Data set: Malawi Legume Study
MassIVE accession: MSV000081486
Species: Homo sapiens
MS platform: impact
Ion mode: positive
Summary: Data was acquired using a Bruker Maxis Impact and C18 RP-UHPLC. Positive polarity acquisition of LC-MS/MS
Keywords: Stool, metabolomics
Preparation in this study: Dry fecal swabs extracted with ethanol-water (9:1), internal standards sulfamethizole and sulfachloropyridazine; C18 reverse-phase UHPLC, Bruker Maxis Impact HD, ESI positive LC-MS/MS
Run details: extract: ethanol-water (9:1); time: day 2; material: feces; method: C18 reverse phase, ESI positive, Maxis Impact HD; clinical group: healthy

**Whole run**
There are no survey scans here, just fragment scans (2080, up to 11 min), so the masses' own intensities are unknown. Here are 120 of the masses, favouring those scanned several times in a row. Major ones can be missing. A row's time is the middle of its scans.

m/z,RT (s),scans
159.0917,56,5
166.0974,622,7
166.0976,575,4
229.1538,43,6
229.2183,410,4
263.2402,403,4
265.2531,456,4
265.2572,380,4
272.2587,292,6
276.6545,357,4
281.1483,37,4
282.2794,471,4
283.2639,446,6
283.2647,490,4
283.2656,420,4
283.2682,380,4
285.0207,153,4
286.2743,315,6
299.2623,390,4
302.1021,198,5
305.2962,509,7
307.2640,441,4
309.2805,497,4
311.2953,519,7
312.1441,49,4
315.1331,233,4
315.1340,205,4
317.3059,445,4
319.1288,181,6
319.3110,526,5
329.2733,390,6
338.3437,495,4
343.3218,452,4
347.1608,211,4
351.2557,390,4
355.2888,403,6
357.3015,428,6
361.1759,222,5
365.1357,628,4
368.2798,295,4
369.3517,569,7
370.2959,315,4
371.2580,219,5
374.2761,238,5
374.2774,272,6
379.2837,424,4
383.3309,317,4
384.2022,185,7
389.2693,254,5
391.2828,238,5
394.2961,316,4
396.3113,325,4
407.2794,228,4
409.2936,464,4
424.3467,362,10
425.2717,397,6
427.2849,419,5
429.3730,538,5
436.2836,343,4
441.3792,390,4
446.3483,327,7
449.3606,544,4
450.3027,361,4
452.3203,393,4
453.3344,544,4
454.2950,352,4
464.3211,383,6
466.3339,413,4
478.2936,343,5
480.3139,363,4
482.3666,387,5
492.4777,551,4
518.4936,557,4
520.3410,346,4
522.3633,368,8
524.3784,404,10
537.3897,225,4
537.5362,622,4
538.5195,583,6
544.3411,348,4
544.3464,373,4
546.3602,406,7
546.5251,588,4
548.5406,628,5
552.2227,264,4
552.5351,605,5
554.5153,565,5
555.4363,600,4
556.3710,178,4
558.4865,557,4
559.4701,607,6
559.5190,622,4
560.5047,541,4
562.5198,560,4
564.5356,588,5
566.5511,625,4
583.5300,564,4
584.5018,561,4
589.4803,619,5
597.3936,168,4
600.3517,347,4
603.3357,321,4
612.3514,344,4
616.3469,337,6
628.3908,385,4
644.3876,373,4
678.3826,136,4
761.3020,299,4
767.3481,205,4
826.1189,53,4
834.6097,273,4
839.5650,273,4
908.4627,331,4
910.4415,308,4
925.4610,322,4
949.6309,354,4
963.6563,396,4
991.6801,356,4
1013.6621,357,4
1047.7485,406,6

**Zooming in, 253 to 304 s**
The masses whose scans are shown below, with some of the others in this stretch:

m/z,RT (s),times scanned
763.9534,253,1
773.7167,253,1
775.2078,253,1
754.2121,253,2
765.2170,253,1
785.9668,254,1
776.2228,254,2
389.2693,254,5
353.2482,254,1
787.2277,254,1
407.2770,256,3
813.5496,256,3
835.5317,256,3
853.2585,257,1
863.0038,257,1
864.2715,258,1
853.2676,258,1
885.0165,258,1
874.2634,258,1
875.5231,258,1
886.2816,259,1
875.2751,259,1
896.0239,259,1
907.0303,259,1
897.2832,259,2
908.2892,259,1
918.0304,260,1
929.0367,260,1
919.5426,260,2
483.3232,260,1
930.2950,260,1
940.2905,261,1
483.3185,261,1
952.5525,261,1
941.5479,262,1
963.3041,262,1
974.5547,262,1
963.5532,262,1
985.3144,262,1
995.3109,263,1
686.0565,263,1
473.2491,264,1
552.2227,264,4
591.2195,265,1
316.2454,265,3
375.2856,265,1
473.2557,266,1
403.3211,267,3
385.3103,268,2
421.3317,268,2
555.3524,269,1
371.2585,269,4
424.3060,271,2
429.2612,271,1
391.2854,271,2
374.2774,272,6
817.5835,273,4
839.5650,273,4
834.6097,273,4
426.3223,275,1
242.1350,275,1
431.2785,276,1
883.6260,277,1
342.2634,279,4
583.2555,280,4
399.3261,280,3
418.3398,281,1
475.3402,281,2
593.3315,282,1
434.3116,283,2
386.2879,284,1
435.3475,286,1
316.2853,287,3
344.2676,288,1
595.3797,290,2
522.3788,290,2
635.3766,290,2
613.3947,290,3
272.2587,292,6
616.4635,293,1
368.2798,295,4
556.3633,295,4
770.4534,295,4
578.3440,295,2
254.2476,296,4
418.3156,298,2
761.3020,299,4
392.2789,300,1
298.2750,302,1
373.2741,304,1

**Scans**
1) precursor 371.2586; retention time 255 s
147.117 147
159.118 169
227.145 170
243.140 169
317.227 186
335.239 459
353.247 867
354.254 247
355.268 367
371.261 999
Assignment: Composition C24H35O3+; not identified further. May be an in-source fragment.
Annotated peaks:
147.117 C11H15+
159.118 C12H15+
227.145 C16H19O+ (C8H16O2 lost)
243.140 C16H19O2+ (C8H16O lost)
317.227 C24H29+ (3 H2O lost)
335.239 C24H31O+ (2 H2O lost)
353.247 C24H33O2+ (H2O lost)

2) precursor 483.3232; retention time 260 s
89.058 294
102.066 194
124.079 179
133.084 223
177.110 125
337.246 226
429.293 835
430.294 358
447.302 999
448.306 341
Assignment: Composition C29H43N2O4+; not identified further. Likely class: Steroids and steroid derivatives.
Annotated peaks:
337.246 C19H33N2O3+ (C10H10O lost)
429.293 C29H37N2O+ (3 H2O lost)
447.302 C29H39N2O2+ (2 H2O lost)

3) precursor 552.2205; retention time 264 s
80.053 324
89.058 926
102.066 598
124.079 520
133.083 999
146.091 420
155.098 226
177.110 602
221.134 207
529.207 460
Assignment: Fragments with one fitting formula: 89.058 C4H9O2+.

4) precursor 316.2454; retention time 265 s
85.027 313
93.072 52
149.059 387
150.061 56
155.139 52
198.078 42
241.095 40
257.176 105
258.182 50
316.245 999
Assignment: Best ion formula, uncertain: C17H34NO4+. A better scan would help confirm this.
Annotated peaks:
85.027 C4H5O2+
149.059 C9H9O2+
257.176 C14H25O4+ (C3H9N lost)
316.245 precursor

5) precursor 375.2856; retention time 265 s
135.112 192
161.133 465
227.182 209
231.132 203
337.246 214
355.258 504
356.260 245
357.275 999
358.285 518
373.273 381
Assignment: The ion is best explained as C19H39N2O5+.
Annotated peaks:
135.112 C5H15N2O2+
161.133 C12H17+
227.182 C17H23+
231.132 C10H19N2O4+ (C9H20O lost)
357.275 C19H37N2O4+ (H2O lost)

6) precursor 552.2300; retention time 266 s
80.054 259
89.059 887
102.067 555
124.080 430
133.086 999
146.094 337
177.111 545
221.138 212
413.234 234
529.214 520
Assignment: Fragments with one fitting formula: 89.059 C4H9O2+.

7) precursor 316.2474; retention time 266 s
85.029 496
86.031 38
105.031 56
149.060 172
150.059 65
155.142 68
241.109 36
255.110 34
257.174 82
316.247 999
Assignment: Composition C17H34NO4+; not identified further. Likely class: Fatty Acyls.
Annotated peaks:
85.029 C4H5O2+
149.060 C9H9O2+
155.142 C10H19O+ (C7H15NO3 lost)
257.174 C14H25O4+ (C3H9N lost)
316.247 precursor

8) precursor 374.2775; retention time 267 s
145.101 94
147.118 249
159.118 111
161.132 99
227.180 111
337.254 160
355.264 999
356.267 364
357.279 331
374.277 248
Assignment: Tentative formulas, best first: C22H36N3O2+, score 0.58. Top candidate: [M+H]+ of C22H35N3O2. Assuming C22H36N3O2+: assigned product ions: 227.180 C17H23+, 161.132 C12H17+, 159.118 C12H15+, 147.118 C11H15+, 145.101 C11H13+.

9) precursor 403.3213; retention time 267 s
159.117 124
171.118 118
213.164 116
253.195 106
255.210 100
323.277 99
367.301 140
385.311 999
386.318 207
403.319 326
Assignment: Composition C26H43O3+; not identified further. Likely class: Steroids and steroid derivatives.
Annotated peaks:
159.117 C12H15+
171.118 C13H15+
213.164 C16H21+ (C10H22O3 lost)
255.210 C19H27+ (C7H16O3 lost)
367.301 C26H39O+ (2 H2O lost)
385.311 C26H41O2+ (H2O lost)
403.319 precursor

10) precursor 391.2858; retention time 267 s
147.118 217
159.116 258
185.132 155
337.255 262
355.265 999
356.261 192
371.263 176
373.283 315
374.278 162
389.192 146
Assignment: Composition C24H39O4+; not identified further.
Annotated peaks:
147.118 C11H15+
159.116 C12H15+
185.132 C14H17+
337.255 C24H33O+ (3 H2O lost)
355.265 C24H35O2+ (2 H2O lost)
Candidates, with the chance of each:
cholic acid, CC(CCC(=O)O)C1CCC2C3C(O)CC4CC(O)CCC4(C)C3CC(O)C12C as [M+H-H2O]+ 11%
3a,7k-chenodeoxy-cholic-acid, CC(CCC(=O)O)C1CCC2C3C(=O)CC4CC(O)CCC4(C)C3CCC12C as [M+H]+ 4%
Apocholic acid, CC(CCC(=O)O)C1CCC2=C3CCC4CC(O)CCC4(C)C3CC(O)C21C as [M+H]+ 4%
not listed 81%

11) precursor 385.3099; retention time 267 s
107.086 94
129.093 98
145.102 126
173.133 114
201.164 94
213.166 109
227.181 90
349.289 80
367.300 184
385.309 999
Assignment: Best ion formula, uncertain: C26H41O2+. Likely class: Steroids and steroid derivatives.
Annotated peaks:
107.086 C8H11+
129.093 C7H13O2+
145.102 C11H13+
173.133 C13H17+
201.164 C15H21+ (C11H20O2 lost)
213.166 C16H21+ (C10H20O2 lost)
227.181 C17H23+ (C9H18O2 lost)
349.289 C26H37+ (2 H2O lost)
367.300 C26H39O+ (H2O lost)
385.309 precursor

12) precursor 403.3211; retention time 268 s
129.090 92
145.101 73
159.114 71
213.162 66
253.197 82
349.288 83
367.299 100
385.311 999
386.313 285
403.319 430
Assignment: Composition C26H43O3+; not identified further. Likely class: Steroids and steroid derivatives.
Annotated peaks:
129.090 C7H13O2+
145.101 C11H13+
213.162 C16H21+ (C10H22O3 lost)
349.288 C26H37+ (3 H2O lost)
367.299 C26H39O+ (2 H2O lost)
385.311 C26H41O2+ (H2O lost)
403.319 precursor

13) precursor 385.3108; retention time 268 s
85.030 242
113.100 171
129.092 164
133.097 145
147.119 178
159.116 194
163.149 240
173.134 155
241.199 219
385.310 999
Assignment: Best ion formula, uncertain: C26H41O2+.

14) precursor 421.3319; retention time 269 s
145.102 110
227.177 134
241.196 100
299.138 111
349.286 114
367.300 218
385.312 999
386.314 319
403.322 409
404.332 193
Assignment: Composition C26H45O4+; not identified further. Likely class: Steroids and steroid derivatives.
Annotated peaks:
145.102 C11H13+
349.286 C26H37+
367.300 C26H39O+ (3 H2O lost)
385.312 C26H41O2+ (2 H2O lost)
403.322 C26H43O3+ (H2O lost)

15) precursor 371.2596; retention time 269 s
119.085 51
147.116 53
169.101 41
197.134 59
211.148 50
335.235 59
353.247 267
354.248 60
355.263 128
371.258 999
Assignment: Composition C24H35O3+; not identified further. Likely class: Steroids and steroid derivatives. May be an in-source fragment.
Annotated peaks:
119.085 C9H11+
147.116 C11H15+
169.101 C13H13+
197.134 C15H17+ (C9H18O3 lost)
211.148 C16H19+ (C8H16O3 lost)
335.235 C24H31O+ (2 H2O lost)
353.247 C24H33O2+ (H2O lost)
371.258 precursor

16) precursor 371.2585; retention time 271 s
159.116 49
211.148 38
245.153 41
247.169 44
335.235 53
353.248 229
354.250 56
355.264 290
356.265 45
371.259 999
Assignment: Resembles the [M+H-2H2O]+ spectrum of cholic acid (CC(CCC(=O)O)C1CCC2C3C(O)CC4CC(O)CCC4(C)C3CC(O)C12C, m/z 373.2737); the precursor differs by -H2. Ion formula C24H35O3+. The formula is firmer than the structure.
Annotated peaks:
159.116 C12H15+
211.148 C16H19+ (C8H16O3 lost)
245.153 C16H21O2+ (C8H14O lost)
247.169 C16H23O2+ (C8H12O lost)
335.235 C24H31O+ (2 H2O lost)
353.248 C24H33O2+ (H2O lost)
371.259 precursor

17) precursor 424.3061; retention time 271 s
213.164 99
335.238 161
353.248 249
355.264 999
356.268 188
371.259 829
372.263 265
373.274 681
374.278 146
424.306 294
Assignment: Composition C24H42NO5+; not identified further.

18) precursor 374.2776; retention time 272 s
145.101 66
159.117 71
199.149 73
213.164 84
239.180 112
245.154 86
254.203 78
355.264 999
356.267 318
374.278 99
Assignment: Tentative formulas, best first: C22H36N3O2+, score 0.55. Top candidate: [M+H]+ of C22H35N3O2. Assuming C22H36N3O2+: assigned product ions: 245.154 C16H21O2+, 239.180 C18H23+, 213.164 C16H21+, 199.149 C15H19+, 159.117 C12H15+, 145.101 C11H13+.

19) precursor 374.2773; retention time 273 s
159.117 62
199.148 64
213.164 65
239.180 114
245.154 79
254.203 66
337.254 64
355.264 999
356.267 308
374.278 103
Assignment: Tentative formulas, best first: C22H36N3O2+, score 0.56. Top candidate: [M+H]+ of C22H35N3O2. Assuming C22H36N3O2+: assigned ions: 245.154 C16H21O2+, 239.180 C18H23+, 213.164 C16H21+, 199.148 C15H19+, 159.117 C12H15+.

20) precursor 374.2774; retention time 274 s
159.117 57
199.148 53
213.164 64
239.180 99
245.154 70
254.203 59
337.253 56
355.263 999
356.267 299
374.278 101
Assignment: Tentative formulas, best first: C22H36N3O2+, score 0.51. Top candidate: [M+H]+ of C22H35N3O2. Assuming C22H36N3O2+: assigned ions: 245.154 C16H21O2+, 239.180 C18H23+, 213.164 C16H21+, 199.148 C15H19+, 159.117 C12H15+.

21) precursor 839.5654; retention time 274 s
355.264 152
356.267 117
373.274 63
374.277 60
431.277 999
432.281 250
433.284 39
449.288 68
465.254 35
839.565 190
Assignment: Composition C48H80NaO10+; not identified further. Likely class: Steroids and steroid derivatives.

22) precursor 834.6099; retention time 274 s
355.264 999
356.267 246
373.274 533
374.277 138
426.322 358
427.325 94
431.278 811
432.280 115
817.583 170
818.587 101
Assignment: Composition C48H84NO10+; not identified further.
Annotated peaks:
355.264 C24H35O2+
373.274 C24H37O3+
426.322 C24H44NO5+
817.583 C48H81O10+ (NH3 lost)

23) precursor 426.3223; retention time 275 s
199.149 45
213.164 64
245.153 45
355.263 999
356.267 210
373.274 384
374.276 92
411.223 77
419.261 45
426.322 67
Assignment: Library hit: cholic acid; C24H40O5; [M+NH4]+; C(C)(CCC(=O)O)C1CCC2C3C(O)CC4CC(O)CCC4(C)C3CC(O)C12C. No standard was run, so an isomer is possible.
Annotated peaks:
199.149 C15H19+
213.164 C16H21+
355.263 C24H35O2+
373.274 C24H37O3+ (2 H2O + NH3 lost)
426.322 precursor

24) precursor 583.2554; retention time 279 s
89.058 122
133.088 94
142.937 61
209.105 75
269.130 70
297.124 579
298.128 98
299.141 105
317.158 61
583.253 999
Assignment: Best ion formula, uncertain: C33H35N4O6+.
Annotated peaks:
297.124 C17H17N2O3+
583.253 precursor
Candidates for C33H34N4O6 [M+H]+, with the chance of each:
C=CC1=C(C)C(=O)NC1=Cc1[nH]c(Cc2[nH]c3c(c2CCC(=O)O)C(C)C2=C(C=C)C(=O)NC2=C3)c(CCC(=O)O)c1C 15%
not listed 85%

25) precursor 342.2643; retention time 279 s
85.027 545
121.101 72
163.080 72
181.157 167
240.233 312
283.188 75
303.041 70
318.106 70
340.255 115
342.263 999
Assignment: Best ion formula, uncertain: C19H36NO4+. Likely class: Fatty Acyls.
Annotated peaks:
85.027 C4H5O2+
121.101 C9H13+
181.157 C12H21O+ (C7H15NO3 lost)
240.233 C15H30NO+ (C4H6O3 lost)
283.188 C16H27O4+ (C3H9N lost)
342.263 precursor

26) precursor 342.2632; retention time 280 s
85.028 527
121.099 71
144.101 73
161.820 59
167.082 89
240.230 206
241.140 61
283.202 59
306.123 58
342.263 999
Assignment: Composition C19H36NO4+; not identified further. A better scan would help confirm this.
Annotated peaks:
85.028 C4H5O2+
144.101 C7H14NO2+ (C12H22O2 lost)
240.230 C15H30NO+ (C4H6O3 lost)
342.263 precursor

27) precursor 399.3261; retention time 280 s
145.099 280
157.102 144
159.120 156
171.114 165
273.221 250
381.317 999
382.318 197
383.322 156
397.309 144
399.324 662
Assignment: Composition C27H43O2+; not identified further. Likely class: Steroids and steroid derivatives.
Annotated peaks:
157.102 C12H13+
273.221 C19H29O+ (C8H14O lost)
381.317 C27H41O+ (H2O lost)
399.324 precursor
Candidates for C27H44O3 [M+H-H2O]+, with the chance of each:
epoxy-7alpha-hydroxycholesterol, CC(CCC1OC1(C)C)C1CCC2C3C(O)C=C4CC(O)CCC4(C)C3CCC12C 7%
Calcitriol, C=C1C(=CC=C2CCCC3(C)C2CCC3C(C)CCCC(C)(C)O)CC(O)CC1O 6%
not listed 87%

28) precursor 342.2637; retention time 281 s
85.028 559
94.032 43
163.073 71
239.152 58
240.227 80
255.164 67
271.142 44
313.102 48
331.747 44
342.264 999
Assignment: Composition C19H36NO4+; not identified further. A better scan would help confirm this.
Annotated peaks:
85.028 C4H5O2+
342.264 precursor

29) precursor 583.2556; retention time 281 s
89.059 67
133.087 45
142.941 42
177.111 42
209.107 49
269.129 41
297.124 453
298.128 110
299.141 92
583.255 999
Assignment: Best ion formula, uncertain: C33H35N4O6+.
Annotated peaks:
209.107 C14H13N2+
269.129 C16H17N2O2+
297.124 C17H17N2O3+
583.255 precursor
Candidates for C33H34N4O6 [M+H]+, with the chance of each:
C=CC1=C(C)C(=O)NC1=Cc1[nH]c(Cc2[nH]c3c(c2CCC(=O)O)C(C)C2=C(C=C)C(=O)NC2=C3)c(CCC(=O)O)c1C 21%
C=Cc1c(C=C2NC(=O)C(CCC(=O)O)=C2C)[nH]c(C=c2[nH]c(=CC3=NC(=O)C(CCC(=O)O)=C3C)c(C)c2C=C)c1C 3%
not listed 76%

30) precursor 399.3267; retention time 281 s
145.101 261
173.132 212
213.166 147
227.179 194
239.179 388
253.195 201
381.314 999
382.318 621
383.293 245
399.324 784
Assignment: Composition C27H43O2+; not identified further. Likely class: Steroids and steroid derivatives.
Annotated peaks:
145.101 C11H13+
173.132 C13H17+
213.166 C16H21+ (C11H22O2 lost)
227.179 C17H23+ (C10H20O2 lost)
239.179 C18H23+ (C9H20O2 lost)
253.195 C19H25+ (C8H18O2 lost)
381.314 C27H41O+ (H2O lost)
383.293 C26H39O2+ (CH4 lost)
399.324 precursor
Candidates, with the chance of each:
Secalciferol, C=C1CCC(O)CC1=CC=C1CCCC2(C)C1CCC2C(C)CCC(O)C(C)(C)O as [M+H-H2O]+ 20%
9,10-seco-5,7,10(19),24-cholestatetraene-1,3-diol, C=C1C(=CC=C2CCCC3(C)C2CCC3C(C)CCC=C(C)C)CC(O)CC1O as [M+H]+ 7%
C=C1CCC(O)CC1=CC=C1CCCC2(C)C1CCC2C(C)CCCC(C)(O)CO as [M+H-H2O]+ 3%
not listed 70%

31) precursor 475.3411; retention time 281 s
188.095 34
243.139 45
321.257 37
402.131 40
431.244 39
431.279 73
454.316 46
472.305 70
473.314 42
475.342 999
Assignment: Best ion formula, uncertain: C29H47O5+. A better scan would help confirm this.

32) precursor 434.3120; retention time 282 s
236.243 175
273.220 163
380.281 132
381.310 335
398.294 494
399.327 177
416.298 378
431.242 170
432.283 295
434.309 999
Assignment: Best ion formula, uncertain: C22H44NO7+.

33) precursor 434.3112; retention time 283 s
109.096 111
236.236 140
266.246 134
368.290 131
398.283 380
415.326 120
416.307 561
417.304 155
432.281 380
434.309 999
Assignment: Not annotated.

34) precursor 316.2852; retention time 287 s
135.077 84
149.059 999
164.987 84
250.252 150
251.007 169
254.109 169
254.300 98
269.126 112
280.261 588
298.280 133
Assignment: Best ion formula, uncertain: C18H38NO3+.

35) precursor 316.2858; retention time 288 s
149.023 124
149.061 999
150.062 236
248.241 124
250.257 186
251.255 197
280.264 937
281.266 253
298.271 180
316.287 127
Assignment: Best ion formula, uncertain: C18H38NO3+.

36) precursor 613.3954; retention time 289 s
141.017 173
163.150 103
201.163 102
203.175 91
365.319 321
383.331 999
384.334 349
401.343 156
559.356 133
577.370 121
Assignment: Tentatively cholestane-3,7,12,25-tetrol-3-glucuronide, CC(CCCC(C)(C)O)C1CCC2C3C(O)CC4CC(OC5OC(C(=O)O)C(O)C(O)C5O)CCC4(C)C3CC(O)C12C or a related isomer (C33H56O10, [M+H]+). Likely class: Steroids and steroid derivatives.
Annotated peaks:
141.017 C6H5O4+
163.150 C12H19+
201.163 C15H21+
383.331 C27H43O+
401.343 C27H45O2+
577.370 C33H53O8+ (2 H2O lost)
Candidates for C33H56O10 [M+H]+, with the chance of each:
cholestane-3,7,12,25-tetrol-3-glucuronide, CC(CCCC(C)(C)O)C1CCC2C3C(O)CC4CC(OC5OC(C(=O)O)C(O)C(O)C5O)CCC4(C)C3CC(O)C12C 20%
not listed 80%

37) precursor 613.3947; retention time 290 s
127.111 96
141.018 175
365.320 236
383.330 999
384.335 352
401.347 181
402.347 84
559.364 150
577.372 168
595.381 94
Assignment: Tentatively cholestane-3,7,12,25-tetrol-3-glucuronide, CC(CCCC(C)(C)O)C1CCC2C3C(O)CC4CC(OC5OC(C(=O)O)C(O)C(O)C5O)CCC4(C)C3CC(O)C12C or a related isomer (C33H56O10, [M+H]+).
Annotated peaks:
127.111 C8H15O+
141.018 C6H5O4+
383.330 C27H43O+
559.364 C33H51O7+ (3 H2O lost)
577.372 C33H53O8+ (2 H2O lost)
595.381 C33H55O9+ (H2O lost)
Candidates for C33H56O10 [M+H]+, with the chance of each:
cholestane-3,7,12,25-tetrol-3-glucuronide, CC(CCCC(C)(C)O)C1CCC2C3C(O)CC4CC(OC5OC(C(=O)O)C(O)C(O)C5O)CCC4(C)C3CC(O)C12C 20%
not listed 80%

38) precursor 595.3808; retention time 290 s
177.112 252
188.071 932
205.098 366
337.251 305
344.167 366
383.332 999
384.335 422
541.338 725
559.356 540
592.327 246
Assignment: Comes out with scan 36, and the two masses fit one molecule, C33H56O10, as [M+H]+ there and [M+H-H2O]+ here. That would make the ion C33H55O9+.
Annotated peaks:
383.332 C27H43O+
541.338 C29H49O9+ (C4H6 lost)

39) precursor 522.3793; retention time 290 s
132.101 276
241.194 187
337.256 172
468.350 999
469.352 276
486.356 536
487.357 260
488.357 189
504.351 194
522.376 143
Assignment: Composition C30H52NO6+; not identified further.
Annotated peaks:
132.101 C6H14NO2+
241.194 C18H25+
337.256 C17H37O6+ (C13H15N lost)
468.350 C30H46NO3+ (3 H2O lost)
486.356 C30H48NO4+ (2 H2O lost)
522.376 precursor
Candidates for C30H51NO6 [M+H]+, with the chance of each:
CC(CCC(=O)NCCCCCC(=O)O)C1CCC2C3C(O)CC4CC(O)CCC4(C)C3CC(O)C12C 23%
CCOC(=O)CCCNC(=O)CCC(C)C1CCC2C3C(O)CC4CC(O)CCC4(C)C3CC(O)C12C 8%
COC(=O)C(NC(=O)CCC(C)C1CCC2C3C(O)CC4CC(O)CCC4(C)C3CC(O)C12C)C(C)C 6%
not listed 63%

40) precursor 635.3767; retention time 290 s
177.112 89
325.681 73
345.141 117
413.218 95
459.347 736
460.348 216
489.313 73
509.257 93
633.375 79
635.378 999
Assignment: Appears at about the same time as scan 36, and together they fit one molecule, C33H56O10, as [M+H]+ there and [M+Na]+ here. The ion is then C33H56NaO10+.
Annotated peaks:
177.112 C8H17O4+

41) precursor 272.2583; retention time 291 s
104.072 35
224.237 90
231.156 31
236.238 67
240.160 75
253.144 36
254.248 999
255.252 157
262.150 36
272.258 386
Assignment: C16H34NO2+; most likely C16H33NO2 as [M+H]+. No structure assigned.
Annotated peaks:
224.237 C15H30N+ (CH4O2 lost)
236.238 C16H30N+ (2 H2O lost)
254.248 C16H32NO+ (H2O lost)
272.258 precursor

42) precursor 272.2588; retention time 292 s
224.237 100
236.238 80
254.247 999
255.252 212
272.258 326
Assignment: A weak lead: SPB 16:1;O2, C16H33NO2, [M+H]+.
Annotated peaks:
224.237 C15H30N+ (CH4O2 lost)
236.238 C16H30N+ (2 H2O lost)
254.247 C16H32NO+ (H2O lost)
272.258 precursor

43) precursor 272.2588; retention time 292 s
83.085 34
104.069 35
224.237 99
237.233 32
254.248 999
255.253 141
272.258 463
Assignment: C16H34NO2+; most likely C16H33NO2 as [M+H]+. No structure assigned.
Annotated peaks:
224.237 C15H30N+ (CH4O2 lost)
254.248 C16H32NO+ (H2O lost)
272.258 precursor

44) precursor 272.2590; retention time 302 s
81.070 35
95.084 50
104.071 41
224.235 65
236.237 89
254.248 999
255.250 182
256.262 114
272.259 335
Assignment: C16H34NO2+; most likely C16H33NO2 as [M+H]+. No structure assigned.
Annotated peaks:
95.084 C7H11+
104.071 C4H10NO2+ (C12H24 lost)
224.235 C15H30N+ (CH4O2 lost)
236.237 C16H30N+ (2 H2O lost)
254.248 C16H32NO+ (H2O lost)
272.259 precursor

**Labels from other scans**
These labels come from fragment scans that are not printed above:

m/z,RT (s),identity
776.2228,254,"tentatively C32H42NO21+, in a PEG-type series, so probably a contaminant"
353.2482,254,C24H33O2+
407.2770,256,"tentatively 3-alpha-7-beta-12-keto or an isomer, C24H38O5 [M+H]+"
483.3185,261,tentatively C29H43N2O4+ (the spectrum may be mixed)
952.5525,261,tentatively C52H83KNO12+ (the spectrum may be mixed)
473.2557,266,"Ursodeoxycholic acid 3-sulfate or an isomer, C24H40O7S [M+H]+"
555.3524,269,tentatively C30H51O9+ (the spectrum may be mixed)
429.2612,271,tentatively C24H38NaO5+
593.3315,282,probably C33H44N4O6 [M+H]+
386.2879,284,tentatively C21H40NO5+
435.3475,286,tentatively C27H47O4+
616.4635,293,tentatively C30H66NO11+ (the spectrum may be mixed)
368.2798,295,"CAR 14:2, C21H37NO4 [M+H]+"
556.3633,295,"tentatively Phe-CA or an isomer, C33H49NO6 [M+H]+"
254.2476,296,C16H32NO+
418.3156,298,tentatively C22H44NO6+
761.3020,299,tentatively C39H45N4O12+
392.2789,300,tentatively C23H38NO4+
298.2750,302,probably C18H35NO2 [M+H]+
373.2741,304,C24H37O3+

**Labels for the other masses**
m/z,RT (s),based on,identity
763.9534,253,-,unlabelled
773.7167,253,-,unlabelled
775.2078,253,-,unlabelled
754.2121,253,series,"likely an ethoxylated polymer, one of a series with steps of C2H4O"
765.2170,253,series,"likely an ethoxylated polymer, one of a series with steps of C2H4O"
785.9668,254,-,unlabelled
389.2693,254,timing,probably [M+H-H2O]+ of the molecule that gives 407.2770 (tentatively 3-alpha-7-beta-12-keto or an isomer)
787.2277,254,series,"likely an ethoxylated polymer, one of a series with steps of C2H4O"
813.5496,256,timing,probably [2M+H]+ of the molecule that gives 407.2770 (tentatively 3-alpha-7-beta-12-keto or an isomer)
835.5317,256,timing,probably [2M+Na]+ of the molecule that gives 407.2770 (tentatively 3-alpha-7-beta-12-keto or an isomer)
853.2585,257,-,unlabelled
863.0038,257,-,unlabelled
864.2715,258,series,"likely an ethoxylated polymer, one of a series with steps of C2H4O"
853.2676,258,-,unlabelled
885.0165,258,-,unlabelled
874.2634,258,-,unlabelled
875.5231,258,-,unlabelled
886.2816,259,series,"likely an ethoxylated polymer, one of a series with steps of C2H4O"
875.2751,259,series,"likely an ethoxylated polymer, one of a series with steps of C2H4O"
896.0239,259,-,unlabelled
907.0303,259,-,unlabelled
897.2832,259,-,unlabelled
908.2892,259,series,"likely an ethoxylated polymer, one of a series with steps of C2H4O"
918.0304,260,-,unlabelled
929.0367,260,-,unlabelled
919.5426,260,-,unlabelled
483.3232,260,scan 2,C29H43N2O4+
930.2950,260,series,"likely an ethoxylated polymer, one of a series with steps of C2H4O"
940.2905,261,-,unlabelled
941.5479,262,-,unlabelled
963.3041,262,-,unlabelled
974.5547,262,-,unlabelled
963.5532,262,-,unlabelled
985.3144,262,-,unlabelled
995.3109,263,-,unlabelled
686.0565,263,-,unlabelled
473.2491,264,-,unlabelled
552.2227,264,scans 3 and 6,unlabelled
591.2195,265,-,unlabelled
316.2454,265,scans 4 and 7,tentatively C17H34NO4+
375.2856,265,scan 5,C19H39N2O5+
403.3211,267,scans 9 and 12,C26H43O3+
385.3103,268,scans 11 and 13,tentatively C26H41O2+
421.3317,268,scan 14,C26H45O4+
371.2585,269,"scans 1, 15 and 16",C24H35O3+
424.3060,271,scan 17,probably C24H42NO5+
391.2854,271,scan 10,C24H39O4+
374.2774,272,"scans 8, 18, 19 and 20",unlabelled
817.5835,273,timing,probably [2M+H]+ of the molecule that gives 426.3223 (putatively cholic acid)
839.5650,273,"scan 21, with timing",probably [2M+Na]+ of the molecule that gives 426.3223 (putatively cholic acid)
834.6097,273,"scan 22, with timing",probably [2M+NH4]+ of the molecule that gives 426.3223 (putatively cholic acid)
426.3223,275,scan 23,"putatively cholic acid, C24H40O5 [M+NH4]+"
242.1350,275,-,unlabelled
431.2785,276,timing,probably [M+Na]+ of the molecule that gives 426.3223 (putatively cholic acid)
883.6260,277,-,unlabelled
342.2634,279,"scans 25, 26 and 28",tentatively C19H36NO4+
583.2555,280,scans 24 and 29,tentatively C33H35N4O6+
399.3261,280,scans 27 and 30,C27H43O2+
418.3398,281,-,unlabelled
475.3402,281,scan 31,tentatively C29H47O5+
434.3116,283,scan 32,tentatively C22H44NO7+
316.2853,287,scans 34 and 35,tentatively C18H38NO3+
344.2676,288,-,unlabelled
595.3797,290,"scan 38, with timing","probably [M+H-H2O]+ of the molecule that gives 613.3947 (tentatively cholestane-3,7,12,25-tetrol-3-glucuronide or an isomer)"
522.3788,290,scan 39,C30H52NO6+
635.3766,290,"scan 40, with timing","probably [M+Na]+ of the molecule that gives 613.3947 (tentatively cholestane-3,7,12,25-tetrol-3-glucuronide or an isomer)"
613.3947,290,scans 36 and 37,"tentatively cholestane-3,7,12,25-tetrol-3-glucuronide or an isomer, C33H56O10 [M+H]+"
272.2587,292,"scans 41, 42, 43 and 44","tentatively SPB 16:1;O2, C16H33NO2 [M+H]+"
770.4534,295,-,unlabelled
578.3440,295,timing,probably [M+Na]+ of the molecule that gives 556.3633 (tentatively Phe-CA or an isomer)

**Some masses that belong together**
- At 256 s, 4 masses probably come from one molecule, tentatively 3-alpha-7-beta-12-keto or an isomer (C24H38O5): 407.2770 [M+H]+, 389.2693 [M+H-H2O]+, 813.5496 [2M+H]+ and 835.5317 [2M+Na]+.
- At 275 s, 5 masses probably come from one molecule, putatively cholic acid (C24H40O5): 426.3223 [M+NH4]+, 431.2785 [M+Na]+, 817.5835 [2M+H]+, 839.5650 [2M+Na]+ and 834.6097 [2M+NH4]+.
- At 290 s, 3 masses probably come from one molecule, tentatively cholestane-3,7,12,25-tetrol-3-glucuronide or an isomer (C33H56O10): 613.3947 [M+H]+, 635.3766 [M+Na]+ and 595.3797 [M+H-H2O]+.
- At 295 s, 2 masses probably come from one molecule, tentatively Phe-CA or an isomer (C33H49NO6): 556.3633 [M+H]+ and 578.3440 [M+Na]+.